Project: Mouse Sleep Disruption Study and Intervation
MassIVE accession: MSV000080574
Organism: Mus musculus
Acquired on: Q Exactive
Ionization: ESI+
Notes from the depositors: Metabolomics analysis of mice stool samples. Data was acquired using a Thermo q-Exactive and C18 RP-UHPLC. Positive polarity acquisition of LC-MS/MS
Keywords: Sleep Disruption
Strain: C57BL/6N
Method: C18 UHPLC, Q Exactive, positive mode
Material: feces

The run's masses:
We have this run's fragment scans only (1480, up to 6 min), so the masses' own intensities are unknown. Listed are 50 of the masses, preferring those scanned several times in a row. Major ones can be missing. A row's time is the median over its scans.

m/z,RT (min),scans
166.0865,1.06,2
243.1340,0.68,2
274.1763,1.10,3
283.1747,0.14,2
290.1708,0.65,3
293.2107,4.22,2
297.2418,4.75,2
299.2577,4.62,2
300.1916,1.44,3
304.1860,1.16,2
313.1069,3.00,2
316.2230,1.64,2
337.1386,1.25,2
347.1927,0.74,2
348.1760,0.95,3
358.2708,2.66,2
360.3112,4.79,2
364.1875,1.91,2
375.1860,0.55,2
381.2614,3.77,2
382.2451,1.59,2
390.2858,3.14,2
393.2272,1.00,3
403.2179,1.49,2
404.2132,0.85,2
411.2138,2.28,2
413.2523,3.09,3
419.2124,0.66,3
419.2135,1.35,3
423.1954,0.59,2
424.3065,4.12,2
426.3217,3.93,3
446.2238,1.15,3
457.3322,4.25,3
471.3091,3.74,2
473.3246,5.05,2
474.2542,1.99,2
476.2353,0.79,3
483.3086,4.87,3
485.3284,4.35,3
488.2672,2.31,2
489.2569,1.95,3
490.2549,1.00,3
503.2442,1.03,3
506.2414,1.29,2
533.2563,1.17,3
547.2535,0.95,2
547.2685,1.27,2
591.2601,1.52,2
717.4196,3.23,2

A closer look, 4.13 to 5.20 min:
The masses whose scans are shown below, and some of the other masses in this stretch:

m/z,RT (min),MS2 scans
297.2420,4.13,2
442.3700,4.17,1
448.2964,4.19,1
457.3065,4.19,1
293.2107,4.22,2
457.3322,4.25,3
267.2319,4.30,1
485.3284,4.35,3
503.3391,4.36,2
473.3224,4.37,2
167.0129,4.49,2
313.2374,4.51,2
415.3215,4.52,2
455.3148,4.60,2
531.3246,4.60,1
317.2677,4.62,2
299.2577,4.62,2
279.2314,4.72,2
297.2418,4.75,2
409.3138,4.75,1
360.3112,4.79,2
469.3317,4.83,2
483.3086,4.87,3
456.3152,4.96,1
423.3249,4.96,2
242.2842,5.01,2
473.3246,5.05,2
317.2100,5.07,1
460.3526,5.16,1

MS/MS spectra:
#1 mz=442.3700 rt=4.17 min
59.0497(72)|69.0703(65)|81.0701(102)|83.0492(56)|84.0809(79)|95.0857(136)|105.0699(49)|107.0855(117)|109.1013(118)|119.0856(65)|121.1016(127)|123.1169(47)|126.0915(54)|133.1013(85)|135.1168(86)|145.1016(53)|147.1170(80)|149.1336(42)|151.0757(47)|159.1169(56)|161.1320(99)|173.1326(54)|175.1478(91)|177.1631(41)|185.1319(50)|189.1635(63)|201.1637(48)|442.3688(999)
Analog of 22-Hydoxy-2-hopen-1-one (CC(C)(O)C1CCC2(C)C1CCC1(C)C2CCC2C3(C)C(=O)C=CC(C)(C)C3CCC21C); mass difference +0.9952, +N -CH. Ion C29H48NO2+, neutral C29H47NO2. The formula is firmer than the structure.
Annotated peaks:
  59.0497 C3H7O+
  69.0703 C5H9+
  81.0701 C6H9+
  84.0809 C5H10N+
  95.0857 C7H11+
  105.0699 C8H9+
  107.0855 C8H11+
  109.1013 C8H13+
  119.0856 C9H11+
  121.1016 C9H13+
  123.1169 C9H15+
  126.0915 C7H12NO+
  133.1013 C10H13+
  135.1168 C10H15+
  145.1016 C11H13+
  147.1170 C11H15+
  149.1336 C11H17+
  159.1169 C12H15+
  161.1320 C12H17+
  173.1326 C13H17+
  175.1478 C13H19+
  177.1631 C13H21+
  189.1635 C14H21+
  201.1637 C15H21+
  442.3688 precursor

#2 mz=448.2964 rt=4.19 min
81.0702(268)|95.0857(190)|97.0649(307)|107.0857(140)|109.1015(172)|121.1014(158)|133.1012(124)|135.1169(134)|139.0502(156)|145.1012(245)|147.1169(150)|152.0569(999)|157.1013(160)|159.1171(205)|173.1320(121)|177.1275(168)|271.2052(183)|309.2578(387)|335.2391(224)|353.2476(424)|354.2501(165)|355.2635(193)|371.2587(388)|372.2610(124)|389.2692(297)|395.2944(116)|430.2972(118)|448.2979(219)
By mass alone: 159.1171 C12H15+, 157.1013 C12H13+, 147.1169 C11H15+, 145.1012 C11H13+, 135.1169 C10H15+, 133.1012 C10H13+, 121.1014 C9H13+, 109.1015 C8H13+, 107.0857 C8H11+, 95.0857 C7H11+, 81.0702 C6H9+. Formula: undetermined. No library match.

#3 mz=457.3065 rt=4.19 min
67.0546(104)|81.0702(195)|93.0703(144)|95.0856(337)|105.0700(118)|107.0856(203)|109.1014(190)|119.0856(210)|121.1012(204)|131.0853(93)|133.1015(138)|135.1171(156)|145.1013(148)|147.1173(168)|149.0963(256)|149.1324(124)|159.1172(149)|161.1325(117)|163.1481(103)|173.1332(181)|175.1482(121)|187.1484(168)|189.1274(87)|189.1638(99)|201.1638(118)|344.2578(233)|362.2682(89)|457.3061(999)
Level 4: C27H40N2O4 | [M+H]+.
Annotated peaks:
  67.0546 C5H7+
  81.0702 C6H9+
  93.0703 C7H9+
  95.0856 C7H11+
  105.0700 C8H9+
  107.0856 C8H11+
  109.1014 C8H13+
  119.0856 C9H11+
  121.1012 C9H13+
  131.0853 C10H11+
  133.1015 C10H13+
  135.1171 C10H15+
  145.1013 C11H13+
  147.1173 C11H15+
  149.0963 C10H13O+
  149.1324 C11H17+
  159.1172 C12H15+
  161.1325 C12H17+
  163.1481 C12H19+
  173.1332 C13H17+
  175.1482 C13H19+
  187.1484 C14H19+
  189.1274 C13H17O+
  189.1638 C14H21+
  201.1638 C15H21+
  344.2578 C22H34NO2+ (loss of C5H7NO2)
  362.2682 C22H36NO3+ (loss of C5H5NO)
  457.3061 precursor

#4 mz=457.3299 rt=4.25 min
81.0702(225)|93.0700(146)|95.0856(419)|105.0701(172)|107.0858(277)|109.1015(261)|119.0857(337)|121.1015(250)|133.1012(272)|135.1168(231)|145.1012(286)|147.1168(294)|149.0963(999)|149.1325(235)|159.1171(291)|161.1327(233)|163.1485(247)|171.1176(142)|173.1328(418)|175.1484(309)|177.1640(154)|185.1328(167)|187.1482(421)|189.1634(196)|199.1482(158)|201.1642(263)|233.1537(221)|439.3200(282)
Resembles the [M+H-H2O]+ spectrum of Asiatic Acid (CC1CCC2(C(=O)O)CCC3(C)C(=CCC4C5(C)CC(O)C(O)C(C)(CO)C5CCC43C)C2C1C, m/z 471.3469); the precursor differs by -CH2. That gives C29H45O4+. Treat the relationship as a lead only.
Annotated peaks:
  81.0702 C6H9+
  93.0700 C7H9+
  95.0856 C7H11+
  105.0701 C8H9+
  107.0858 C8H11+
  109.1015 C8H13+
  119.0857 C9H11+
  121.1015 C9H13+
  133.1012 C10H13+
  135.1168 C10H15+
  145.1012 C11H13+
  147.1168 C11H15+
  149.1325 C11H17+
  159.1171 C12H15+
  161.1327 C12H17+
  163.1485 C12H19+
  171.1176 C13H15+
  173.1328 C13H17+
  175.1484 C13H19+
  177.1640 C13H21+
  185.1328 C14H17+
  187.1482 C14H19+
  189.1634 C14H21+
  199.1482 C15H19+
  201.1642 C15H21+
  233.1537 C15H21O2+
  439.3200 C29H43O3+ (loss of H2O)

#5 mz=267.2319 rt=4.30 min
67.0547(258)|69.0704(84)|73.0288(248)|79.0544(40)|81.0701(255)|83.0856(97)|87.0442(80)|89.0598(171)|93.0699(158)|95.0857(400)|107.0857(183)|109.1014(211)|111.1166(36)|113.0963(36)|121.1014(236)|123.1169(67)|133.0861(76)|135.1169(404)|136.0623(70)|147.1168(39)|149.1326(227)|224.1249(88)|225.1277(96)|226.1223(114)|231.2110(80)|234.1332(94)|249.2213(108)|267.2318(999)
The ion is C17H31O2+.
Annotated peaks:
  67.0547 C5H7+
  69.0704 C5H9+ (loss of C12H22O2)
  73.0288 C3H5O2+ (loss of C14H26)
  79.0544 C6H7+ (loss of C11H24O2)
  81.0701 C6H9+ (loss of C11H22O2)
  83.0856 C6H11+ (loss of C11H20O2)
  87.0442 C4H7O2+ (loss of C13H24)
  93.0699 C7H9+ (loss of C10H22O2)
  95.0857 C7H11+ (loss of C10H20O2)
  107.0857 C8H11+ (loss of C9H20O2)
  109.1014 C8H13+ (loss of C9H18O2)
  111.1166 C8H15+ (loss of C9H16O2)
  113.0963 C7H13O+ (loss of C10H18O)
  121.1014 C9H13+ (loss of C8H18O2)
  123.1169 C9H15+ (loss of C8H16O2)
  135.1169 C10H15+ (loss of C7H16O2)
  149.1326 C11H17+ (loss of C6H14O2)
  231.2110 C17H27+ (loss of 2 H2O)
  249.2213 C17H29O+ (loss of H2O)
  267.2318 precursor

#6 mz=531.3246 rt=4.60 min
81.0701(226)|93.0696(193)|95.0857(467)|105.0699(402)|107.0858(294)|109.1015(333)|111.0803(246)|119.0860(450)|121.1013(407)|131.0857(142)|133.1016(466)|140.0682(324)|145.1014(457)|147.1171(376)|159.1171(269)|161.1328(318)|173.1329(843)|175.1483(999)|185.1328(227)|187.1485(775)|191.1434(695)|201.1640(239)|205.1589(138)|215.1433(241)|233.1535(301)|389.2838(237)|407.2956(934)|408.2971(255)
By mass alone: 173.1329 C13H17+, 161.1328 C12H17+, 159.1171 C12H15+, 147.1171 C11H15+, 145.1014 C11H13+, 133.1016 C10H13+, 131.0857 C10H11+, 121.1013 C9H13+, 119.0860 C9H11+, 109.1015 C8H13+, 107.0858 C8H11+, 105.0699 C8H9+, 95.0857 C7H11+, 93.0696 C7H9+, 81.0701 C6H9+. Formula candidates: C30H47N2O4S+, score 0.28. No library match.

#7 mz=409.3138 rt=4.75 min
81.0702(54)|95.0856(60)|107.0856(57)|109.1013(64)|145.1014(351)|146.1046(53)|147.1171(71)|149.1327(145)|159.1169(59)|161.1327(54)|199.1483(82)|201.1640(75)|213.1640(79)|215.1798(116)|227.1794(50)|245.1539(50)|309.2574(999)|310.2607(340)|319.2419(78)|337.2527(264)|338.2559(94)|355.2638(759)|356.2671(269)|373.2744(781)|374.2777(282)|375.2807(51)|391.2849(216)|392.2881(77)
Tentative composition C24H42NO4+. What was isolated is the M+1 isotope of that ion.

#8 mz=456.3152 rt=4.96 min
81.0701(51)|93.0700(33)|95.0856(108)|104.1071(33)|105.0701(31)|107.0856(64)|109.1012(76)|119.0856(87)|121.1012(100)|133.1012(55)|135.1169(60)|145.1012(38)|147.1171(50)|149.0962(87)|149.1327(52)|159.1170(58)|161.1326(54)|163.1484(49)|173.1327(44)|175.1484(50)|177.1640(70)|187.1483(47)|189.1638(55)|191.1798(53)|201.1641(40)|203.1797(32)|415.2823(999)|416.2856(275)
By mass alone: 161.1326 C12H17+, 159.1170 C12H15+, 149.1327 C11H17+, 147.1171 C11H15+, 135.1169 C10H15+, 133.1012 C10H13+, 121.1012 C9H13+, 119.0856 C9H11+, 109.1012 C8H13+, 107.0856 C8H11+, 95.0856 C7H11+, 81.0701 C6H9+. Formula: undetermined. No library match.

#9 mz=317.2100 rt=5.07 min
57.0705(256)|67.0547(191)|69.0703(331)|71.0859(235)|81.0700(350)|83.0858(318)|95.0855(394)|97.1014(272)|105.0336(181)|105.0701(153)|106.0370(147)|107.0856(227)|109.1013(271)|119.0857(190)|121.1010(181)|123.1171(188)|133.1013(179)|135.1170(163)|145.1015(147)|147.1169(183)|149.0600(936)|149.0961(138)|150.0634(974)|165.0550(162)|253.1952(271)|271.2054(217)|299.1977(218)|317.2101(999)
The ion is C18H30NaO3+. This ion alone may not settle the call.
Annotated peaks:
  57.0705 C4H9+
  67.0547 C5H7+
  69.0703 C5H9+
  71.0859 C5H11+
  81.0700 C6H9+
  83.0858 C6H11+
  95.0855 C7H11+
  97.1014 C7H13+
  105.0336 C7H5O+
  105.0701 C8H9+
  107.0856 C8H11+
  109.1013 C8H13+
  119.0857 C9H11+ (loss of C9H19NaO3)
  121.1010 C9H13+ (loss of C9H17NaO3)
  123.1171 C9H15+ (loss of C9H15NaO3)
  133.1013 C10H13+ (loss of C8H17NaO3)
  135.1170 C10H15+ (loss of C8H15NaO3)
  145.1015 C11H13+
  147.1169 C11H15+ (loss of C7H15NaO3)
  149.0600 C9H9O2+
  149.0961 C10H13O+ (loss of C8H17NaO2)
  271.2054 C17H28NaO+ (loss of CH2O2)
  299.1977 C18H28NaO2+ (loss of H2O)
  317.2101 precursor

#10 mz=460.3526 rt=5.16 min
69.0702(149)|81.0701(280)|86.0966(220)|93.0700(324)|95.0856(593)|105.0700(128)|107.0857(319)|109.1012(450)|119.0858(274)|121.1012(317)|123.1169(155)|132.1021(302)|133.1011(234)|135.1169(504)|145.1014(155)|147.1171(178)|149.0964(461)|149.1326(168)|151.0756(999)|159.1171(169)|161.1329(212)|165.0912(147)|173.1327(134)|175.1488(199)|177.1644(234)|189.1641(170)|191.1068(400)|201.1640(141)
By mass alone: 173.1327 C13H17+, 161.1329 C12H17+, 159.1171 C12H15+, 149.1326 C11H17+, 147.1171 C11H15+, 145.1014 C11H13+, 135.1169 C10H15+, 133.1011 C10H13+, 123.1169 C9H15+, 121.1012 C9H13+, 119.0858 C9H11+, 109.1012 C8H13+, 107.0857 C8H11+, 105.0700 C8H9+, 95.0856 C7H11+, 93.0700 C7H9+, 86.0966 C5H12N+, 81.0701 C6H9+, 69.0702 C5H9+. Formula candidates: C27H46N3O3+, score 0.33. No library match.

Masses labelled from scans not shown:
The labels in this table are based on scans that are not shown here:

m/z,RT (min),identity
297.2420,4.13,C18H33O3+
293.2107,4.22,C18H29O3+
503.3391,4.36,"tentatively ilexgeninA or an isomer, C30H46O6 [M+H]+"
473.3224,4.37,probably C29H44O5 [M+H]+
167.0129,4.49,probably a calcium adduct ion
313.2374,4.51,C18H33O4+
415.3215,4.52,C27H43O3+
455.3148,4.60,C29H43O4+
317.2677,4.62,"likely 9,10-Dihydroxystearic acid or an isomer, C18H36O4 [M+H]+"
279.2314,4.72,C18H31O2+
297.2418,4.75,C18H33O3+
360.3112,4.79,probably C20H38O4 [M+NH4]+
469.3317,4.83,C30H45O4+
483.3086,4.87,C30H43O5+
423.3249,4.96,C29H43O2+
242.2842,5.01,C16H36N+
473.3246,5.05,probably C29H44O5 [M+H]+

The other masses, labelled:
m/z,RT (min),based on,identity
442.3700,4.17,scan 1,C29H48NO2+
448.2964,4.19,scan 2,unassigned
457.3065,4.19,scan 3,probably C27H40N2O4 [M+H]+
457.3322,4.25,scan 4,C29H45O4+
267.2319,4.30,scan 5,C17H31O2+
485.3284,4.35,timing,probably [M+H-H2O]+ of the molecule that gives 503.3391 (tentatively ilexgeninA or an isomer)
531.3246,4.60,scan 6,unassigned
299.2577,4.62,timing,"probably [M+H-H2O]+ of the molecule that gives 317.2677 (likely 9,10-Dihydroxystearic acid or an isomer)"
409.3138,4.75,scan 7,perhaps an isotope peak of C24H42NO4+
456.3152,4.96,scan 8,unassigned
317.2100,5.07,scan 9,probably C18H30NaO3+
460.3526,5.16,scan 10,unassigned

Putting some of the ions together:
- At 4.36 min, 2 masses probably come from one molecule, tentatively ilexgeninA or an isomer (C30H46O6): 503.3391 [M+H]+ and 485.3284 [M+H-H2O]+.
- At 4.62 min, 2 masses probably come from one molecule, likely 9,10-Dihydroxystearic acid or an isomer (C18H36O4): 317.2677 [M+H]+ and 299.2577 [M+H-H2O]+.